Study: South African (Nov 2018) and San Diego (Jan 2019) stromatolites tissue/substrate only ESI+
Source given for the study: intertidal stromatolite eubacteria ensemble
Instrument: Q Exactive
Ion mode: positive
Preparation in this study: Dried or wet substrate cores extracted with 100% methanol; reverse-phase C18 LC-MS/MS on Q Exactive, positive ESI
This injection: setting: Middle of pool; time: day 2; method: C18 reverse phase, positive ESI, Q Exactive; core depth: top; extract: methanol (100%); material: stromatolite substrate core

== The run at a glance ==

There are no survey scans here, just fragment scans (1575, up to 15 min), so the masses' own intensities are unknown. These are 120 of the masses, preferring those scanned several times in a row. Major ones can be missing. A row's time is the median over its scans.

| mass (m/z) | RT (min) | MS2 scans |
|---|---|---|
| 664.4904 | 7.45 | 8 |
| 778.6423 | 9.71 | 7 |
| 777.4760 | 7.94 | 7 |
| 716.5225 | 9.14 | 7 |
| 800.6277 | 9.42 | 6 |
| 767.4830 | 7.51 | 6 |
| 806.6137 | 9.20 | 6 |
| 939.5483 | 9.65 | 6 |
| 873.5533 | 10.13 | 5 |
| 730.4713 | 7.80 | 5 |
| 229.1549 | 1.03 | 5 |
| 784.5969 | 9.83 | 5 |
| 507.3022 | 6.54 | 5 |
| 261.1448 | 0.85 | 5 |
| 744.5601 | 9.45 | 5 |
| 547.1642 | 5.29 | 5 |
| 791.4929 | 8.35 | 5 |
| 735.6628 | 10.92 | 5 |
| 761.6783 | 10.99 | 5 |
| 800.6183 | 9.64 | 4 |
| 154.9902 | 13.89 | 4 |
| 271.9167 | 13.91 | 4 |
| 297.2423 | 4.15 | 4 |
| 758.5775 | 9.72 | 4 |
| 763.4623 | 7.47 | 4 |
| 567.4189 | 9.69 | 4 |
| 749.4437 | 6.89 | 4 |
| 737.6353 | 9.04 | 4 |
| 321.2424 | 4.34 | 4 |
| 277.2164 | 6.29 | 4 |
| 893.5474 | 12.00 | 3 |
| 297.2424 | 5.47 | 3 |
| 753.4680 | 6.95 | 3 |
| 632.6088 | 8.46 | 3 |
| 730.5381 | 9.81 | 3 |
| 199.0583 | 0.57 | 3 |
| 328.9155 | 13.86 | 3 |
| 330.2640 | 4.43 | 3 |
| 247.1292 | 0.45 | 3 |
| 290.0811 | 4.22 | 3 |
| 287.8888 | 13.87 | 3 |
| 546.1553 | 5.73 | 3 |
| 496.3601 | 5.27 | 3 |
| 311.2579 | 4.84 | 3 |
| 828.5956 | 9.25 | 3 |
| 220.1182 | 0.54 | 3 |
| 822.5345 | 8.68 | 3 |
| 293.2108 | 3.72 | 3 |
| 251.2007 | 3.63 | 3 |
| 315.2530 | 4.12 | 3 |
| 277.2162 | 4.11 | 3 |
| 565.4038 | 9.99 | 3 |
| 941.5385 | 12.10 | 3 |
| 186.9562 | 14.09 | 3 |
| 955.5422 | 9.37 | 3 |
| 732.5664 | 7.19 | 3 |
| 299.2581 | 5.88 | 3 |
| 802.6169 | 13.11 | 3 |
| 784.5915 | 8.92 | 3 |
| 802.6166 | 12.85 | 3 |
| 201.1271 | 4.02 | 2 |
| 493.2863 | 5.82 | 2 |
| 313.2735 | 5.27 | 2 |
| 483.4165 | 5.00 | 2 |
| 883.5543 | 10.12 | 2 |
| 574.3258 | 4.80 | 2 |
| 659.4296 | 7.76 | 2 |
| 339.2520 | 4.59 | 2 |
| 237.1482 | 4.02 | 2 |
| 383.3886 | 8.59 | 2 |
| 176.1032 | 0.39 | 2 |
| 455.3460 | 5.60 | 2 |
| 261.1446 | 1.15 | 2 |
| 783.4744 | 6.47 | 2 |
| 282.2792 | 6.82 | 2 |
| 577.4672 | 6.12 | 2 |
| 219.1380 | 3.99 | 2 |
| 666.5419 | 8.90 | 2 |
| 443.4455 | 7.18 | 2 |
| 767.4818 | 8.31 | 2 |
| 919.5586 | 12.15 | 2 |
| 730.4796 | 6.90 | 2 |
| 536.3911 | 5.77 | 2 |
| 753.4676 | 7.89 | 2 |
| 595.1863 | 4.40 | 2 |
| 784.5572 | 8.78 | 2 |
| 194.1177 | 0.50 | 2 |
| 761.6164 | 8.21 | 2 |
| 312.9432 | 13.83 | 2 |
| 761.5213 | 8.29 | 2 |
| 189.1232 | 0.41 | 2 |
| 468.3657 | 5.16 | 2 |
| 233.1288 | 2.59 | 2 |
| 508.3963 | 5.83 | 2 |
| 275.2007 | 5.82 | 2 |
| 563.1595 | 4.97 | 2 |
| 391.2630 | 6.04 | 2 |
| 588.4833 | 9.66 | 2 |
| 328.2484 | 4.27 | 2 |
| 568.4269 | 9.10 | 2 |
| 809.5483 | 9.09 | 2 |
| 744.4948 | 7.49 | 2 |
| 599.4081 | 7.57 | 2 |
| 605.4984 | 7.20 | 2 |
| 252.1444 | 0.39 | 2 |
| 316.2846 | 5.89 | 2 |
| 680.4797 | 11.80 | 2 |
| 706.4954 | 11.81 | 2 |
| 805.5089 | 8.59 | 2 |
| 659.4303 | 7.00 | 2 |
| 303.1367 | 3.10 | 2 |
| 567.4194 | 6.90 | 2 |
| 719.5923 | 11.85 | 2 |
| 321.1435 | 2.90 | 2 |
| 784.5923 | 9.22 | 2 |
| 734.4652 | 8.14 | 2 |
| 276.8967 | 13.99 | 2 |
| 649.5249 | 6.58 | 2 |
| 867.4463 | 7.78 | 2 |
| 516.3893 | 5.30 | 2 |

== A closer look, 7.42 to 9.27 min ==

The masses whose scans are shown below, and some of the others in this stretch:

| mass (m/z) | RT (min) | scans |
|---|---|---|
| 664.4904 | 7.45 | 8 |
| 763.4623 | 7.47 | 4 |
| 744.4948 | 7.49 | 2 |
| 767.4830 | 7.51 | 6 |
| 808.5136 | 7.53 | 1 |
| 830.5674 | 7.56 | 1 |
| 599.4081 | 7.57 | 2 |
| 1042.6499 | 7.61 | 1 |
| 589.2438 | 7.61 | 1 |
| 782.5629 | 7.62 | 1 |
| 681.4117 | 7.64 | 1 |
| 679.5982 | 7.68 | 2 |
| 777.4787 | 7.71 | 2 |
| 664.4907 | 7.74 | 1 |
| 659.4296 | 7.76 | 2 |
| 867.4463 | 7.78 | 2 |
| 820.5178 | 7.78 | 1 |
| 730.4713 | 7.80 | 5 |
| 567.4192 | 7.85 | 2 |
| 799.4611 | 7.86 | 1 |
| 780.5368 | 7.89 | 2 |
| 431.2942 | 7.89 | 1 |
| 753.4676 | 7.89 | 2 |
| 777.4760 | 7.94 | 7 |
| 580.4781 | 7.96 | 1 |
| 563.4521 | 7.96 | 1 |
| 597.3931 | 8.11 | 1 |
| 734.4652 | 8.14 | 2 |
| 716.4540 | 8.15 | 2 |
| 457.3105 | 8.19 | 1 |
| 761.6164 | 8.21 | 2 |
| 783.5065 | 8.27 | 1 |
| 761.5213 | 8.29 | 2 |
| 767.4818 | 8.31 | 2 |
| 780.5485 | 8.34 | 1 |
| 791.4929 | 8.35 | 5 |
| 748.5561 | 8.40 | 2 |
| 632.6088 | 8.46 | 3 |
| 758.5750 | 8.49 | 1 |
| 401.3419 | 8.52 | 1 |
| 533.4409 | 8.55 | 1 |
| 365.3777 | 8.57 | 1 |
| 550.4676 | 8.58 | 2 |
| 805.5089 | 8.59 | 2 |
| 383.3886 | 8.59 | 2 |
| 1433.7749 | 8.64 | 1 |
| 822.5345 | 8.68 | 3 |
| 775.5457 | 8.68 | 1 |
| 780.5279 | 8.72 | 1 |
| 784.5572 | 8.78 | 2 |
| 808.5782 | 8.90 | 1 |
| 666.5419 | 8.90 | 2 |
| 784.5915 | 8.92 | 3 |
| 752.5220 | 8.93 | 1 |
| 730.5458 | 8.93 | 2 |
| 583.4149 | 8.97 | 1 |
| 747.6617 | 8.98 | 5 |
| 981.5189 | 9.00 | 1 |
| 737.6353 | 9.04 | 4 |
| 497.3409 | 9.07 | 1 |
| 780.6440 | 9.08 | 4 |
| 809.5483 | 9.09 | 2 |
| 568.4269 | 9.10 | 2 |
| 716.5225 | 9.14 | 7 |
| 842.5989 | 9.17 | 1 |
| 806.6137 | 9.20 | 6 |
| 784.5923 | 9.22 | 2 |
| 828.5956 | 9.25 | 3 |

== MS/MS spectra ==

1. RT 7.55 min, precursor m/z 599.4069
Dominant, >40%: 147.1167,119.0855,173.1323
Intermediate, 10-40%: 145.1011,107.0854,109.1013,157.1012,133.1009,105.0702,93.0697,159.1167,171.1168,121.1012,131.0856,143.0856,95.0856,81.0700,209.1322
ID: The ion is C40H55O4+. Estimated probability 0.99.
Assigned peaks:
  81.0700 = C6H9+
  93.0697 = C7H9+
  95.0856 = C7H11+
  105.0702 = C8H9+
  107.0854 = C8H11+
  109.1013 = C8H13+
  119.0855 = C9H11+
  121.1012 = C9H13+
  131.0856 = C10H11+
  133.1009 = C10H13+
  143.0856 = C11H11+
  145.1011 = C11H13+
  147.1167 = C11H15+
  157.1012 = C12H13+
  159.1167 = C12H15+
  171.1168 = C13H15+
  173.1323 = C13H17+
  209.1322 = C16H17+

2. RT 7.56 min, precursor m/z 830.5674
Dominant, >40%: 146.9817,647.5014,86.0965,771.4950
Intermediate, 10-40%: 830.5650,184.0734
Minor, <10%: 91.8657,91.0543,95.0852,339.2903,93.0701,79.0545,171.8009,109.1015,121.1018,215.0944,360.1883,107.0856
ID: Ion C46H82NNaO8P+, likely [M+Na]+ of C46H82NO8P; structure open. Estimated probability 0.73. Class: Glycerophospholipids.
Assigned peaks:
  79.0545 = C6H7+
  86.0965 = C5H12N+
  91.0543 = C7H7+
  93.0701 = C7H9+
  95.0852 = C7H11+
  109.1015 = C8H13+
  121.1018 = C9H13+
  146.9817 = C2H5NaO4P+
  339.2903 = C21H39O3+
  771.4950 = C43H73NaO8P+ loss of C3H9N
  830.5650 = C46H82NNaO8P+ (precursor)

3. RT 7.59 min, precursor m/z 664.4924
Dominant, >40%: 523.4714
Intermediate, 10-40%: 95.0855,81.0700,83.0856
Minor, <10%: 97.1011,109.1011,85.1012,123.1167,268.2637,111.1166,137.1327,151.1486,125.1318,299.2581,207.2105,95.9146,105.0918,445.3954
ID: [M+H]+ of PE 30:0, C35H70NO8P (rule-based lipid annotation).
Assigned peaks:
  81.0700 = C6H9+
  83.0856 = C6H11+
  85.1012 = C6H13+
  95.0855 = C7H11+
  97.1011 = C7H13+
  109.1011 = C8H13+
  111.1166 = C8H15+
  123.1167 = C9H15+
  137.1327 = C10H17+
  268.2637 = C17H34NO+
  523.4714 = C33H63O4+ loss of C2H8NO4P

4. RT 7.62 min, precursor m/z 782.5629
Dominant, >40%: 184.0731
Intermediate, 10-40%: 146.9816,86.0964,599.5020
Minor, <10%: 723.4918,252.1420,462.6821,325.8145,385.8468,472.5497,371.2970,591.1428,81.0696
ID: The ion is C42H82NNaO8P+. Estimated probability 0.97. Class: Glycerophospholipids.
Assigned peaks:
  81.0696 = C6H9+
  86.0964 = C5H12N+
  146.9816 = C2H5NaO4P+
  723.4918 = C39H73NaO8P+ loss of C3H9N

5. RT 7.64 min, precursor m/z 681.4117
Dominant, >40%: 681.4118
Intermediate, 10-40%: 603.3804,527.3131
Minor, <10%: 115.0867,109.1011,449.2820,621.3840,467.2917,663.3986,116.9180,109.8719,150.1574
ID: Ion C42H58NaO6+, likely [M+Na]+ of C42H58O6; structure open. Estimated probability 0.95.
Assigned peaks:
  109.1011 = C8H13+
  467.2917 = C31H40NaO2+
  527.3131 = C33H44NaO4+ loss of C9H14O2
  603.3804 = C40H52NaO3+ loss of C2H6O3
  681.4118 = C42H58NaO6+ (precursor)

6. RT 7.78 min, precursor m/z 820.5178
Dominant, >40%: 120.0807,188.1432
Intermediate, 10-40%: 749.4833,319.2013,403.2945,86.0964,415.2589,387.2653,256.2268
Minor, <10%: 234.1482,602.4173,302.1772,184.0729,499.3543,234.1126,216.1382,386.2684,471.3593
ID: Fragments with one fitting formula: 120.0807 C8H10N+, 86.0964 C5H12N+. Commonly read as 120.0807 (phenylalanine immonium), though other structures fit.

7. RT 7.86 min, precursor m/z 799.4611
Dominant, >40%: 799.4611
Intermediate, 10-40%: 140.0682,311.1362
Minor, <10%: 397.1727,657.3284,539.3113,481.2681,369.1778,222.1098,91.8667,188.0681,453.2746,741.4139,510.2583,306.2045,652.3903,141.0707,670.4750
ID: Ion C44H64N4NaO8+, likely [M+Na]+ of C44H64N4O8; structure open. This ion alone may not settle the call. Estimated probability 0.76.
Assigned peaks:
  140.0682 = C5H11NNaO2+
  188.0681 = C9H11NNaO2+
  222.1098 = C10H17NNaO3+
  306.2045 = C16H29NNaO3+
  652.3903 = C35H55N3NaO7+ loss of C9H9NO
  657.3284 = C35H46N4NaO7+ loss of C9H18O
  799.4611 = C44H64N4NaO8+ (precursor)

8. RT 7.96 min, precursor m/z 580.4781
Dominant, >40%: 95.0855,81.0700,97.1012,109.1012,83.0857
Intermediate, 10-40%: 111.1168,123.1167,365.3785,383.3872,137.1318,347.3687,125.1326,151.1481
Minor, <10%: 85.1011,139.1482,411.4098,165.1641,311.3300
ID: Ion C31H66NO8+, likely [M+NH4]+ of C31H62O8; structure open. Estimated probability 0.95.
Possible structures for C31H62O8 [M+NH4]+ (probability):
  CC(O)CCCCCCCCCCCCCCCCCCCCC(O)CCOC1OC(CO)C(O)C(O)C1O (in silico), p=0.12
  other, p=0.88
Assigned peaks:
  81.0700 = C6H9+
  83.0857 = C6H11+
  85.1011 = C6H13+
  95.0855 = C7H11+
  97.1012 = C7H13+
  109.1012 = C8H13+
  111.1168 = C8H15+
  123.1167 = C9H15+
  125.1326 = C9H17+
  137.1318 = C10H17+
  139.1482 = C10H19+
  151.1481 = C11H19+
  383.3872 = C25H51O2+ loss of C6H15NO6

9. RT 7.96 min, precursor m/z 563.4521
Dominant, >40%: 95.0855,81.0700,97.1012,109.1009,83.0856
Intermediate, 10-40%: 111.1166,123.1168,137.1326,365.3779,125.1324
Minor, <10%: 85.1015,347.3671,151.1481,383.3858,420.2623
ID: Elutes with scan 8, and together they fit one molecule, C31H62O8, as [M+NH4]+ there and [M+H]+ here. The ion is then C31H63O8+.
Possible structures for C31H62O8 [M+H]+ (probability):
  CC(O)CCCCCCCCCCCCCCCCCCCCC(O)CCOC1OC(CO)C(O)C(O)C1O (in silico), p=0.12
  other, p=0.88
Assigned peaks:
  81.0700 = C6H9+
  83.0856 = C6H11+
  85.1015 = C6H13+
  95.0855 = C7H11+
  97.1012 = C7H13+
  109.1009 = C8H13+
  111.1166 = C8H15+
  123.1168 = C9H15+
  125.1324 = C9H17+
  137.1326 = C10H17+
  151.1481 = C11H19+
  365.3779 = C25H49O+ loss of C6H14O7

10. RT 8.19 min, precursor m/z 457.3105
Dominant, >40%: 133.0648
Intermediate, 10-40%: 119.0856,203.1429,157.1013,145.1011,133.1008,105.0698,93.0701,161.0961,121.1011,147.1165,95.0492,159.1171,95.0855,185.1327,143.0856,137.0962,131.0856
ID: The ion is C32H41O2+. Estimated probability 0.94. Class: Prenol lipids.
Assigned peaks:
  93.0701 = C7H9+
  95.0492 = C6H7O+
  95.0855 = C7H11+
  105.0698 = C8H9+
  119.0856 = C9H11+
  121.1011 = C9H13+
  131.0856 = C10H11+
  133.0648 = C9H9O+
  133.1008 = C10H13+
  137.0962 = C9H13O+
  143.0856 = C11H11+
  145.1011 = C11H13+
  147.1165 = C11H15+
  157.1013 = C12H13+
  159.1171 = C12H15+
  161.0961 = C11H13O+
  185.1327 = C14H17+
  203.1429 = C14H19O+

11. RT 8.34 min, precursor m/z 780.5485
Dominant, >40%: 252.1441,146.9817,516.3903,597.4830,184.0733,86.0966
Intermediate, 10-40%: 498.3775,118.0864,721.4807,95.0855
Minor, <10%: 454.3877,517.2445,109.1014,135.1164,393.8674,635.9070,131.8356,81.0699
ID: Best ion formula, uncertain: C42H80NNaO8P+. This ion alone may not settle the call. Estimated probability 0.66.
Assigned peaks:
  81.0699 = C6H9+
  86.0966 = C5H12N+
  95.0855 = C7H11+
  109.1014 = C8H13+
  118.0864 = C5H12NO2+
  135.1164 = C10H15+
  146.9817 = C2H5NaO4P+
  721.4807 = C39H71NaO8P+ loss of C3H9N

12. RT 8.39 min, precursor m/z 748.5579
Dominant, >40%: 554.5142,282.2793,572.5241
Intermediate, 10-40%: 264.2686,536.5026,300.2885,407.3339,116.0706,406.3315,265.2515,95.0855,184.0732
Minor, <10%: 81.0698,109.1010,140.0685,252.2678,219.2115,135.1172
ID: Ion C40H78NO11+, likely [M+H]+ of C40H77NO11; structure open. Estimated probability 0.95.
Possible structures for C40H77NO11 [M+H]+ (probability):
  CCCCCCCCCCCCCCC(O)C(=O)NC(COC1OC(C(=O)O)C(O)C(O)C1O)C(O)C(O)CCCCCCCCCCCCCC (in silico), p=0.15
  CCCCCCCCCCCCCCC(O)C(=O)NC(COC1OC(C(=O)O)C(O)C(O)C1O)C(O)C(O)CCCCCCCCCCCC(C)C (in silico), p=0.04
  other, p=0.81
Assigned peaks:
  81.0698 = C6H9+
  95.0855 = C7H11+
  109.1010 = C8H13+
  116.0706 = C5H10NO2+
  135.1172 = C10H15+
  219.2115 = C16H27+
  252.2678 = C17H34N+
  264.2686 = C18H34N+
  265.2515 = C18H33O+
  282.2793 = C18H36NO+
  300.2885 = C18H38NO2+
  406.3315 = C25H44NO3+
  536.5026 = C34H66NO3+
  554.5142 = C34H68NO4+ loss of C6H10O7
  572.5241 = C34H70NO5+ loss of C6H8O6

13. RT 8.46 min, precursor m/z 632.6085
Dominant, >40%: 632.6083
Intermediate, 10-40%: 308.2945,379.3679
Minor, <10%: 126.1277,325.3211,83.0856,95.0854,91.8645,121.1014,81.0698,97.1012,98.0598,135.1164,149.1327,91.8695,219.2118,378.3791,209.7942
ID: The ion is C40H78N3O2+. Estimated probability 0.95.
Assigned peaks:
  83.0856 = C6H11+
  95.0854 = C7H11+
  121.1014 = C9H13+
  126.1277 = C8H16N+
  308.2945 = C20H38NO+
  325.3211 = C20H41N2O+
  379.3679 = C24H47N2O+
  632.6083 = C40H78N3O2+ (precursor)

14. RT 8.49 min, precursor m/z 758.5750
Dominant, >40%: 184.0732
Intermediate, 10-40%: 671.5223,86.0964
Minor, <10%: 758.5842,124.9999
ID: Fragments with one fitting formula: 86.0964 C5H12N+. Formula candidates: C40H81NNaO10+ 0.22.

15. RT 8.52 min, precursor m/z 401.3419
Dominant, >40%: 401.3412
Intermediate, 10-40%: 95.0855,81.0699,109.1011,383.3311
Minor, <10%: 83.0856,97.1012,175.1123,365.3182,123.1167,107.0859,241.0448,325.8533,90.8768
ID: The ion is C27H45O2+. Estimated probability 1.00. Class: Steroids and steroid derivatives.
Assigned peaks:
  81.0699 = C6H9+
  83.0856 = C6H11+
  95.0855 = C7H11+
  97.1012 = C7H13+
  107.0859 = C8H11+
  109.1011 = C8H13+
  123.1167 = C9H15+
  175.1123 = C12H15O+
  383.3311 = C27H43O+ loss of H2O
  401.3412 = C27H45O2+ (precursor)

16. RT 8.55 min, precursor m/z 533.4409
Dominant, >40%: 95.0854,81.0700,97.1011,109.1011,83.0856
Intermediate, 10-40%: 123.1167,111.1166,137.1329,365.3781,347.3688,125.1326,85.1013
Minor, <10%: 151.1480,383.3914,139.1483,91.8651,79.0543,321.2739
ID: Ion C30H61O7+, likely [M+H]+ of C30H60O7; structure open. Estimated probability 0.92.
Assigned peaks:
  79.0543 = C6H7+
  81.0700 = C6H9+
  83.0856 = C6H11+
  85.1013 = C6H13+
  95.0854 = C7H11+
  97.1011 = C7H13+
  109.1011 = C8H13+
  111.1166 = C8H15+
  123.1167 = C9H15+
  125.1326 = C9H17+
  137.1329 = C10H17+
  139.1483 = C10H19+
  151.1480 = C11H19+
  365.3781 = C25H49O+ loss of C5H12O6

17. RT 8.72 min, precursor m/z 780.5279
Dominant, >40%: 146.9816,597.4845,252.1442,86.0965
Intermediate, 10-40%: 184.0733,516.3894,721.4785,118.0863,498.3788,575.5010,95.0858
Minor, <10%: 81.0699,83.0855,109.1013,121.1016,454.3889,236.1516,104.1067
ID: Fragments with one fitting formula: 118.0863 C5H12NO2+, 109.1013 C8H13+, 95.0858 C7H11+, 86.0965 C5H12N+, 83.0855 C6H11+, 81.0699 C6H9+.

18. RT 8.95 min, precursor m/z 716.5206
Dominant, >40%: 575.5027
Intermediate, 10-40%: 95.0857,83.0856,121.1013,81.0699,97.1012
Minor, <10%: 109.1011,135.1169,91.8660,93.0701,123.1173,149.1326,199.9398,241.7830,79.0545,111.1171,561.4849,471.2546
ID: [M+H]+ of PE 34:2, C39H74NO8P (rule-based lipid annotation).
Assigned peaks:
  81.0699 = C6H9+
  83.0856 = C6H11+
  93.0701 = C7H9+
  95.0857 = C7H11+
  97.1012 = C7H13+
  109.1011 = C8H13+
  121.1013 = C9H13+
  123.1173 = C9H15+
  135.1169 = C10H15+
  149.1326 = C11H17+
  575.5027 = C37H67O4+ loss of C2H8NO4P

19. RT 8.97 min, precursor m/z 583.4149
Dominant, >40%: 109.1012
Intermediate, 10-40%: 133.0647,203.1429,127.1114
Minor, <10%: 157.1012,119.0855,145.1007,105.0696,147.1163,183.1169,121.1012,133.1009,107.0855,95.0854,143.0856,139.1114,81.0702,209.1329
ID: The ion is C40H55O3+. Estimated probability 1.00.
Assigned peaks:
  95.0854 = C7H11+
  105.0696 = C8H9+
  107.0855 = C8H11+
  109.1012 = C8H13+
  119.0855 = C9H11+
  121.1012 = C9H13+
  127.1114 = C8H15O+
  133.0647 = C9H9O+
  133.1009 = C10H13+
  143.0856 = C11H11+
  145.1007 = C11H13+
  147.1163 = C11H15+
  157.1012 = C12H13+
  183.1169 = C14H15+
  203.1429 = C14H19O+

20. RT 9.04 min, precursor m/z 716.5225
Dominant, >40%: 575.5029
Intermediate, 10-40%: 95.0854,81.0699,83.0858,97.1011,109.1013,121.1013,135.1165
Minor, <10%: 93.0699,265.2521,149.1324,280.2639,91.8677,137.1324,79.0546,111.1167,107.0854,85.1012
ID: [M+H]+ of PE 34:2, C39H74NO8P (rule-based lipid annotation).
Assigned peaks:
  79.0546 = C6H7+
  81.0699 = C6H9+
  83.0858 = C6H11+
  93.0699 = C7H9+
  95.0854 = C7H11+
  97.1011 = C7H13+
  109.1013 = C8H13+
  111.1167 = C8H15+
  121.1013 = C9H13+
  135.1165 = C10H15+
  137.1324 = C10H17+
  149.1324 = C11H17+
  265.2521 = C18H33O+
  280.2639 = C18H34NO+
  575.5029 = C37H67O4+ loss of C2H8NO4P

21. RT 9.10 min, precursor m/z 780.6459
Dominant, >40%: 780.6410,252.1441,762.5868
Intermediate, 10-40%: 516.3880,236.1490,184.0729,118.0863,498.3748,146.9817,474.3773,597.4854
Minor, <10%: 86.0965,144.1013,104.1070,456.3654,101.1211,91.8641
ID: Fragments with one fitting formula: 118.0863 C5H12NO2+, 104.1070 C5H14NO+, 86.0965 C5H12N+.

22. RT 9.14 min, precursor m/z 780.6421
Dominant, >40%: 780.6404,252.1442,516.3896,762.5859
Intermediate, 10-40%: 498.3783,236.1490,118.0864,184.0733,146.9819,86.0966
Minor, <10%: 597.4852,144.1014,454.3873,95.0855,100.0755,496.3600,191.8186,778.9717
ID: Fragments with one fitting formula: 118.0864 C5H12NO2+, 100.0755 C5H10NO+, 95.0855 C7H11+, 86.0966 C5H12N+.

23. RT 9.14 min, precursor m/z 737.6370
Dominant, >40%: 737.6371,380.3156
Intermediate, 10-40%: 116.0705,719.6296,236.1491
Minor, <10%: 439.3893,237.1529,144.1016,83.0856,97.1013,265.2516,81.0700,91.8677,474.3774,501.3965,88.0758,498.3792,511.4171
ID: Fragments with one fitting formula: 144.1016 C7H14NO2+, 116.0705 C5H10NO2+, 97.1013 C7H13+, 83.0856 C6H11+, 81.0700 C6H9+. Formula candidates: C42H86N2NaO6+ 0.11.

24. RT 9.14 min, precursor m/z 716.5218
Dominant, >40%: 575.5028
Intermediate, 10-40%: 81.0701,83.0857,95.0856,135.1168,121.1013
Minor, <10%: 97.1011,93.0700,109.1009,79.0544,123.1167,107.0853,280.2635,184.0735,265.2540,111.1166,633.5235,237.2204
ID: Lipid: PE 34:2 (C39H74NO8P, [M+H]+). Sum composition; the individual chains are not resolved.
Assigned peaks:
  79.0544 = C6H7+
  81.0701 = C6H9+
  83.0857 = C6H11+
  93.0700 = C7H9+
  95.0856 = C7H11+
  97.1011 = C7H13+
  107.0853 = C8H11+
  109.1009 = C8H13+
  111.1166 = C8H15+
  121.1013 = C9H13+
  123.1167 = C9H15+
  135.1168 = C10H15+
  280.2635 = C18H34NO+
  575.5028 = C37H67O4+ loss of C2H8NO4P

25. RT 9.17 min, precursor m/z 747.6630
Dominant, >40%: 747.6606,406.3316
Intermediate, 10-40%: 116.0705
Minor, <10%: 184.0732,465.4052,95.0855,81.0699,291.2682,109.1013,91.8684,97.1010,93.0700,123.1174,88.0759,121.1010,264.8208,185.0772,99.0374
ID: Fragments with one fitting formula: 116.0705 C5H10NO2+, 109.1013 C8H13+, 95.0855 C7H11+, 81.0699 C6H9+. Formula candidates: C46H87N2O5+ 0.09.

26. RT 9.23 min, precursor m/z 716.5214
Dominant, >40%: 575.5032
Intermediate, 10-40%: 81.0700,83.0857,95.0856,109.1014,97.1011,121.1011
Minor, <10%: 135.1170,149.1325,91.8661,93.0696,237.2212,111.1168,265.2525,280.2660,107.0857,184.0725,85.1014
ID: Lipid: PE 34:2 (C39H74NO8P, [M+H]+).
Assigned peaks:
  81.0700 = C6H9+
  83.0857 = C6H11+
  93.0696 = C7H9+
  95.0856 = C7H11+
  97.1011 = C7H13+
  109.1014 = C8H13+
  111.1168 = C8H15+
  121.1011 = C9H13+
  135.1170 = C10H15+
  149.1325 = C11H17+
  237.2212 = C16H29O+
  575.5032 = C37H67O4+ loss of C2H8NO4P

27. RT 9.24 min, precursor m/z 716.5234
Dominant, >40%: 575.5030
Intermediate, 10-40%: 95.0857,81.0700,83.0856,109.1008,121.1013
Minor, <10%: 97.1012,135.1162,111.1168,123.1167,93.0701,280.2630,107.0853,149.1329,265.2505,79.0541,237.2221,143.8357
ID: Fragments are those of a phosphatidylethanolamine. Mass fits PE 34:2, C39H74NO8P, as [M+H]+.
Assigned peaks:
  81.0700 = C6H9+
  83.0856 = C6H11+
  93.0701 = C7H9+
  95.0857 = C7H11+
  97.1012 = C7H13+
  109.1008 = C8H13+
  111.1168 = C8H15+
  121.1013 = C9H13+
  123.1167 = C9H15+
  135.1162 = C10H15+
  280.2630 = C18H34NO+
  575.5030 = C37H67O4+ loss of C2H8NO4P

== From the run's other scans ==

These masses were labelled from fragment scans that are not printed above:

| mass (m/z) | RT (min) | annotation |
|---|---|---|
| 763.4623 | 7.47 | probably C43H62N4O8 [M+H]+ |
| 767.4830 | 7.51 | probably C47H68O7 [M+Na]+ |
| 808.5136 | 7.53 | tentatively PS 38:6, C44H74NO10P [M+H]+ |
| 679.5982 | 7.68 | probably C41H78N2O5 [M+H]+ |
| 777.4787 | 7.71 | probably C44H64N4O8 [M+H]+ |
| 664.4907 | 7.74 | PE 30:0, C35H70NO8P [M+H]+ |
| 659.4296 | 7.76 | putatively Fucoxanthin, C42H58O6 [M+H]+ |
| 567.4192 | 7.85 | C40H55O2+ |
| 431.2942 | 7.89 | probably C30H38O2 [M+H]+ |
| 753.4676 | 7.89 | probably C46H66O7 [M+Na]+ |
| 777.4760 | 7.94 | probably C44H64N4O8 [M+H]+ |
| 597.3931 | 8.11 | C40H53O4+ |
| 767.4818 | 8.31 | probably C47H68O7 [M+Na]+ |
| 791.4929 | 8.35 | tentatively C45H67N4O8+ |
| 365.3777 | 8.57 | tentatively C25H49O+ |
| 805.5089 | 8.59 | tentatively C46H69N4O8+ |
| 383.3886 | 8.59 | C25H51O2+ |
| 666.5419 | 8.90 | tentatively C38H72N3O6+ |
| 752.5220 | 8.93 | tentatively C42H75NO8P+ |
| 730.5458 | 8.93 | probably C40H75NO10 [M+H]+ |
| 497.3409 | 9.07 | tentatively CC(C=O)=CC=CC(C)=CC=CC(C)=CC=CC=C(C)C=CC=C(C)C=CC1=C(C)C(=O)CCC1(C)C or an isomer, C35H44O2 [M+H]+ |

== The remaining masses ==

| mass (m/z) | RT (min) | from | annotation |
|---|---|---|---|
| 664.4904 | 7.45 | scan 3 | PE 30:0, C35H70NO8P [M+H]+ |
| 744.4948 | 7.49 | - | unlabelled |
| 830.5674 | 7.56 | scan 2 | probably C46H82NO8P [M+Na]+ |
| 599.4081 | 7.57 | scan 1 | C40H55O4+ |
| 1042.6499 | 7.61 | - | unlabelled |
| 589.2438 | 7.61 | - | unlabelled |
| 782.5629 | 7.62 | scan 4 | C42H82NNaO8P+ |
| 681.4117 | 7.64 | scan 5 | probably C42H58O6 [M+Na]+ |
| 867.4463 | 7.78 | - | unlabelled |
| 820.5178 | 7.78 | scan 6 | unlabelled |
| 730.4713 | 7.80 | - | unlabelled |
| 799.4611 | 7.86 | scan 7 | probably C44H64N4O8 [M+Na]+ |
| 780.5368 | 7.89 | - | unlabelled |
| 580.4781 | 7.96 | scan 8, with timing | probably [M+NH4]+ of the molecule that gives 563.4521 (C31H62O8) |
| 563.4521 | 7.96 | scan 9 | probably C31H62O8 [M+H]+ |
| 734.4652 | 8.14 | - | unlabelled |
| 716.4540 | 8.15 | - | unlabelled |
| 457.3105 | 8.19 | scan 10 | C32H41O2+ |
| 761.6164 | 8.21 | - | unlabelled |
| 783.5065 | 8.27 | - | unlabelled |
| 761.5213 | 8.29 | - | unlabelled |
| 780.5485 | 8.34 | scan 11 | tentatively C42H80NNaO8P+ |
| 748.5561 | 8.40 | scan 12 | probably C40H77NO11 [M+H]+ |
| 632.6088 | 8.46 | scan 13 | C40H78N3O2+ |
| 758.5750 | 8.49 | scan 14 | unlabelled |
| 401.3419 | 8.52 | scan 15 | C27H45O2+ |
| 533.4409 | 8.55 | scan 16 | probably C30H60O7 [M+H]+ |
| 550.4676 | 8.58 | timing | probably [M+NH4]+ of the molecule that gives 533.4409 (C30H60O7) |
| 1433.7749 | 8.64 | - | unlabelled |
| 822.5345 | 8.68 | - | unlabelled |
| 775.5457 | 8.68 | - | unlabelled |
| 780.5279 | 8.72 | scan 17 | unlabelled |
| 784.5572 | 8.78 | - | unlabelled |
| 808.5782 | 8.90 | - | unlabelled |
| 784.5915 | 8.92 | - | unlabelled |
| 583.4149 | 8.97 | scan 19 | C40H55O3+ |
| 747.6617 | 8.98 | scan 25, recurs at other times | unlabelled (perhaps background, or a peak's tail) |
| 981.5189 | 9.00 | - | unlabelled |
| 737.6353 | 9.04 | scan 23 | unlabelled |
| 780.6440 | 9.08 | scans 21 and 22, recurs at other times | unlabelled (perhaps background, or a peak's tail) |
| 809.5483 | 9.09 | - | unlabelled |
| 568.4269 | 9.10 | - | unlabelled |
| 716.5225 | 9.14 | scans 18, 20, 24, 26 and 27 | PE 34:2, C39H74NO8P [M+H]+ |
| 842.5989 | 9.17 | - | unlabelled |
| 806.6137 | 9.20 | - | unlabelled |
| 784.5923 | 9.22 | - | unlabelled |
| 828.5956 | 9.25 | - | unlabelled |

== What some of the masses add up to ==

- At 7.96 min, 2 masses probably come from one molecule, C31H62O8: 563.4521 [M+H]+ and 580.4781 [M+NH4]+.
- At 8.55 min, 2 masses probably come from one molecule, C30H60O7: 533.4409 [M+H]+ and 550.4676 [M+NH4]+.